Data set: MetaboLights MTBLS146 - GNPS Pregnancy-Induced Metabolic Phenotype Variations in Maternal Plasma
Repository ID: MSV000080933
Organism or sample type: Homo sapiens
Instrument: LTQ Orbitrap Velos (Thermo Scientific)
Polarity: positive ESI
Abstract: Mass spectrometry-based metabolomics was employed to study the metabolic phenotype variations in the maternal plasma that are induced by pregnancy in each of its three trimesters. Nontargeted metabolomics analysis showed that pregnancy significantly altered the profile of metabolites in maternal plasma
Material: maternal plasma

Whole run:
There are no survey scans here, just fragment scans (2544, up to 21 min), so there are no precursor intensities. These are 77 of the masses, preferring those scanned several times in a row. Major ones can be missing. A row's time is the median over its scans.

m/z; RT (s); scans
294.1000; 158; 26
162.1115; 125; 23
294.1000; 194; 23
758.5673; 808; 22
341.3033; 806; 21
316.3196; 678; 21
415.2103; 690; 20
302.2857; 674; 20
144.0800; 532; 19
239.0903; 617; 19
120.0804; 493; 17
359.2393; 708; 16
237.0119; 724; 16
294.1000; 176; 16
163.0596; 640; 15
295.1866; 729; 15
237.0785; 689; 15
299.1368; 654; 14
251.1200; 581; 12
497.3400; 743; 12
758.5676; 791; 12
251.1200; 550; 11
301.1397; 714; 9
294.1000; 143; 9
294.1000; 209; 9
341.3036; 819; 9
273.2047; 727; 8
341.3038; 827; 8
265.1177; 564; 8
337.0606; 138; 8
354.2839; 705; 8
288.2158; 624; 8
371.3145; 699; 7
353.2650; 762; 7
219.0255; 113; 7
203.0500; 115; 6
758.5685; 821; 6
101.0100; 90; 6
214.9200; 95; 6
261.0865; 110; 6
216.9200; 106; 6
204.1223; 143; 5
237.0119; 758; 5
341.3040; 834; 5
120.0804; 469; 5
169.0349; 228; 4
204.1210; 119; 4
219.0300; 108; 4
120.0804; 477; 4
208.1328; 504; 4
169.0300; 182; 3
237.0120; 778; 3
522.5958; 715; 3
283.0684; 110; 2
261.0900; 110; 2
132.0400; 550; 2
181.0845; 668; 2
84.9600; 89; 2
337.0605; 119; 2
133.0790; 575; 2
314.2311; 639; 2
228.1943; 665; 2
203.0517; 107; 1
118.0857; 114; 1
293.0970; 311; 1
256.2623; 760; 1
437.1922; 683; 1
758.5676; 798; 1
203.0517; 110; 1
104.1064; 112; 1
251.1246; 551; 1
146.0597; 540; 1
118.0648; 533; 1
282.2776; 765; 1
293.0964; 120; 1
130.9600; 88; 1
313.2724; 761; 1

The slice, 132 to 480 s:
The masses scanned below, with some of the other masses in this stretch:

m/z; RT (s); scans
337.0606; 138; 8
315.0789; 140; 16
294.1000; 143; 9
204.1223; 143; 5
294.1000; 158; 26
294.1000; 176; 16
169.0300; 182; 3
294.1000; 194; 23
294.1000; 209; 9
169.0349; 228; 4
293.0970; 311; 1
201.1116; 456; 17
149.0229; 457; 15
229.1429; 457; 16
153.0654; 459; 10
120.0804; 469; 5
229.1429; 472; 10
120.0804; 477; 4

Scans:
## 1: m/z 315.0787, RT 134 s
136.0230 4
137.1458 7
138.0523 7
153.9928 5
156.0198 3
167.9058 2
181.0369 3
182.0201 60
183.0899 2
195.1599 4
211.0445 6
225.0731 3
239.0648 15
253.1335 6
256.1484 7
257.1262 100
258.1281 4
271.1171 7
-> Tentative composition C10H16N2NaO8+. This scan alone may not settle the call. Much of the strong signal is not assigned to this ion.

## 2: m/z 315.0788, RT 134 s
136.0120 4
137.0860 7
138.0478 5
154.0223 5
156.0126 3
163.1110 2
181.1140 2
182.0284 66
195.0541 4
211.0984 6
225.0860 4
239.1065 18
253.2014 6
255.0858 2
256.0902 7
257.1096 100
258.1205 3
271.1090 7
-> Tentative composition C10H16N2NaO8+. This scan alone may not settle the call. Much of the strong signal is not assigned to this ion.

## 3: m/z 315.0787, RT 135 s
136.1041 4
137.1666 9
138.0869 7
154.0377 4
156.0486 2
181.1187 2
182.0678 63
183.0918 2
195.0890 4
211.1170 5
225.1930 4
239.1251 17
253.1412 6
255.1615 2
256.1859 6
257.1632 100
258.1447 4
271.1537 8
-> Tentative composition C10H16N2NaO8+. This scan alone may not settle the call. Much of the strong signal is not assigned to this ion.

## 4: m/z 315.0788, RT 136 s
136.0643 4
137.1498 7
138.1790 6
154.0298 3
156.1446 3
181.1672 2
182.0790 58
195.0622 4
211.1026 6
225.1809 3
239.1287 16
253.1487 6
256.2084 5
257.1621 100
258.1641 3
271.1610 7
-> Tentative composition C10H16N2NaO8+. This scan alone may not settle the call. Much of the strong signal is not assigned to this ion.

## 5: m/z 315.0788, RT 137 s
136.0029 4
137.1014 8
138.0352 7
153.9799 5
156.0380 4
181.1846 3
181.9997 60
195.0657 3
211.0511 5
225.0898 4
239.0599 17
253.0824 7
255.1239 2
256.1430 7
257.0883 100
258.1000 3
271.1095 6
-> Likely EDTA, O=C(O)CN(CCN(CC(=O)O)CC(=O)O)CC(=O)O (C10H16N2O8, [M+Na]+). This scan alone may not settle the call.
Possible structures for C10H16N2O8 [M+Na]+ (probability): EDTA, O=C(O)CN(CCN(CC(=O)O)CC(=O)O)CC(=O)O: 0.73; none of these: 0.27

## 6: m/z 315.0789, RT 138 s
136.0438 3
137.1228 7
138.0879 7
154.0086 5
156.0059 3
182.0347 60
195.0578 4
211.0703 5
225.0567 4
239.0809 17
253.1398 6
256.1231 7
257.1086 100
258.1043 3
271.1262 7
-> Tentative composition C10H16N2NaO8+. This scan alone may not settle the call. Much of the strong signal is not assigned to this ion.

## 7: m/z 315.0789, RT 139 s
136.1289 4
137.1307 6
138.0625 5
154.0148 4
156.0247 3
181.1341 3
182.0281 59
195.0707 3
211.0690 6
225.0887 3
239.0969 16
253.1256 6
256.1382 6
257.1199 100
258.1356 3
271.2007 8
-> The ion is C10H16N2NaO8+. This scan alone may not settle the call. Much of the strong signal is not assigned to this ion.

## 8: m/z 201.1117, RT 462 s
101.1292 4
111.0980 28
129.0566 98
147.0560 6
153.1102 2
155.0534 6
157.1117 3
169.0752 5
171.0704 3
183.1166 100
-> Tentative composition C10H17O4+. This scan alone may not settle the call. Much of the strong signal is not assigned to this ion.

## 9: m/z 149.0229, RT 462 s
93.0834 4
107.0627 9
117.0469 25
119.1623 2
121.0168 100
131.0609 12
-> Tentative composition C8H5O3+. This scan alone may not settle the call. Much of the strong signal is not assigned to this ion.

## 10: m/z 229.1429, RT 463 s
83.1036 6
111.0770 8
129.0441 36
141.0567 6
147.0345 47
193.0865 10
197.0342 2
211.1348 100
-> Tentative composition C12H21O4+. This scan alone may not settle the call.
Peak formulas, by exact mass: 211.1348: C12H19O3+ (loss of H2O)

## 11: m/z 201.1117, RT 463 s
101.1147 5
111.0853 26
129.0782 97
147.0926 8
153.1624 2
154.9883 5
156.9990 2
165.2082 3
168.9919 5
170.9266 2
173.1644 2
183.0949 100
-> Tentative composition C10H17O4+. This scan alone may not settle the call. Much of the strong signal is not assigned to this ion.

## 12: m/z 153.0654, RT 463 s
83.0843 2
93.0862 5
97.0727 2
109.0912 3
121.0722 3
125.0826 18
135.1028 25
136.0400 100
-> Tentatively N1-Methyl-4-pyridone-3-carboxamide, Cn1ccc(=O)c(C(N)=O)c1 (C7H8N2O2, [M+H]+).
Possible structures for C7H8N2O2 [M+H]+ (probability): N1-Methyl-4-pyridone-3-carboxamide, Cn1ccc(=O)c(C(N)=O)c1: 0.61; none of these: 0.39
Peak formulas, by exact mass: 136.0400: C7H6NO2+ (loss of NH3)

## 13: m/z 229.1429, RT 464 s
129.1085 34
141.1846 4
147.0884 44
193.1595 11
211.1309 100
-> Tentative composition C12H21O4+. This scan alone may not settle the call.
Peak formulas, by exact mass: 211.1309: C12H19O3+ (loss of H2O)

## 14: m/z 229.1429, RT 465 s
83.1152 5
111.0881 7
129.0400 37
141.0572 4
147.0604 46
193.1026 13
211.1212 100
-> The ion is C12H21O4+. This scan alone may not settle the call. Much of the strong signal is not assigned to this ion.

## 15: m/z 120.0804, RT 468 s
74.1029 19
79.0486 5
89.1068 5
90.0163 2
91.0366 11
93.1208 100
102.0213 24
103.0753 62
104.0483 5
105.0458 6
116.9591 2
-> Tentative composition C8H10N+. This scan alone may not settle the call. Much of the strong signal is not assigned to this ion.

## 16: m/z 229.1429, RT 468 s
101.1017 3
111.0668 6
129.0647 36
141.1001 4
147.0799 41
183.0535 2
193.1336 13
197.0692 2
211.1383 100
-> Tentative composition C12H21O4+. This scan alone may not settle the call. Much of the strong signal is not assigned to this ion.

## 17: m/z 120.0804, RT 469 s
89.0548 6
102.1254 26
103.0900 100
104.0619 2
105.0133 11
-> Tentative composition C8H10N+. This scan alone may not settle the call. Much of the strong signal is not assigned to this ion.

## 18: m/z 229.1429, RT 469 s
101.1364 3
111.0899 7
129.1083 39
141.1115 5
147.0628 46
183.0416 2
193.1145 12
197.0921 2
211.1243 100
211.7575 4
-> The ion is C12H21O4+. This scan alone may not settle the call. Much of the strong signal is not assigned to this ion.

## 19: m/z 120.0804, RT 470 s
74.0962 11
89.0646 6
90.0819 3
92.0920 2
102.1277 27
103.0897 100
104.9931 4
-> Tentative composition C8H10N+. This scan alone may not settle the call. Much of the strong signal is not assigned to this ion.

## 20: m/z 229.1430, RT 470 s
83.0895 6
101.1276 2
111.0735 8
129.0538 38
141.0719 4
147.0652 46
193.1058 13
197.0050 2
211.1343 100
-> Tentative composition C12H21O4+. This scan alone may not settle the call.
Peak formulas, by exact mass: 129.0538: C6H9O3+ (loss of C6H12O); 147.0652: C6H11O4+ (loss of C6H10); 211.1343: C12H19O3+ (loss of H2O)

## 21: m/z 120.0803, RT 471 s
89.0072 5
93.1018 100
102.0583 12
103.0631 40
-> Tentative composition C8H10N+. Much of the strong signal is not assigned to this ion.

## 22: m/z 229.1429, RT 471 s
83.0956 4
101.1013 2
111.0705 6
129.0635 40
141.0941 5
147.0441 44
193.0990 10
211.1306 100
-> Ion C12H21O4+, likely [M+H]+ of C12H20O4; structure open.

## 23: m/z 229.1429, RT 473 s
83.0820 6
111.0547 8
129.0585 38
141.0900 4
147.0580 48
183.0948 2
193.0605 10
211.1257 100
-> Tentative composition C12H21O4+. This scan alone may not settle the call. Much of the strong signal is not assigned to this ion.

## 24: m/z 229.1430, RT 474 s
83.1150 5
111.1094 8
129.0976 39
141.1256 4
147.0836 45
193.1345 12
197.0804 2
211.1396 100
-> Tentative composition C12H21O4+. This scan alone may not settle the call. Much of the strong signal is not assigned to this ion.

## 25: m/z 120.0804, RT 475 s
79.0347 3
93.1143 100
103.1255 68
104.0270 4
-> Tentative composition C8H10N+. This scan alone may not settle the call. Much of the strong signal is not assigned to this ion.

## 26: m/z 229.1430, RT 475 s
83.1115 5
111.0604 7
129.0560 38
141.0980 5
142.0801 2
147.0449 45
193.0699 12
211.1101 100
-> Tentative composition C12H21O4+. This scan alone may not settle the call. Much of the strong signal is not assigned to this ion.

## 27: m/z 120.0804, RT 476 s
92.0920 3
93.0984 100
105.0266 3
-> Tentative composition C8H10N+. This scan alone may not settle the call. Much of the strong signal is not assigned to this ion.

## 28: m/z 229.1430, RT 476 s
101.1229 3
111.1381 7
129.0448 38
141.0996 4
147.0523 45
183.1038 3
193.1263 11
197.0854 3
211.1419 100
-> Tentative composition C12H21O4+. This scan alone may not settle the call. Much of the strong signal is not assigned to this ion.

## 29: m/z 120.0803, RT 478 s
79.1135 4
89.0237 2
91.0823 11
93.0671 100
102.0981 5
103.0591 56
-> Tentative composition C8H10N+. This scan alone may not settle the call. Much of the strong signal is not assigned to this ion.

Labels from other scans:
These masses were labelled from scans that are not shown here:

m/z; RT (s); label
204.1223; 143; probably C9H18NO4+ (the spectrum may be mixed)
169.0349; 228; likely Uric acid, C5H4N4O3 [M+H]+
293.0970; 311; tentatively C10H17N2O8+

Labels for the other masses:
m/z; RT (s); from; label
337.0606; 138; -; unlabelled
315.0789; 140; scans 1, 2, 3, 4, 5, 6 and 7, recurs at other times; likely EDTA, C10H16N2O8 [M+Na]+, usually a lab contaminant (perhaps background, or a peak's tail)
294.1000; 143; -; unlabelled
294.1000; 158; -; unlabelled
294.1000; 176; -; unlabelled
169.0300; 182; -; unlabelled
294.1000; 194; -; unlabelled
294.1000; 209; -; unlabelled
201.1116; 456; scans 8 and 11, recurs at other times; tentatively C10H17O4+ (the spectrum may be mixed) (perhaps background, or a peak's tail)
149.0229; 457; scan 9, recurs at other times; tentatively C8H5O3+ (the spectrum may be mixed) (perhaps background, or a peak's tail)
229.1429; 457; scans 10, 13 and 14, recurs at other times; tentatively C12H21O4+ (perhaps background, or a peak's tail)
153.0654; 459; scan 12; tentatively N1-Methyl-4-pyridone-3-carboxamide, C7H8N2O2 [M+H]+
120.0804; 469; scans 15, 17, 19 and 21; tentatively C8H10N+ (the spectrum may be mixed)
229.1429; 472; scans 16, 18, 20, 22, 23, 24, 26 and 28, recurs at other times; probably C12H20O4 [M+H]+ (perhaps background, or a peak's tail)
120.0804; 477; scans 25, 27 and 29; tentatively C8H10N+ (the spectrum may be mixed)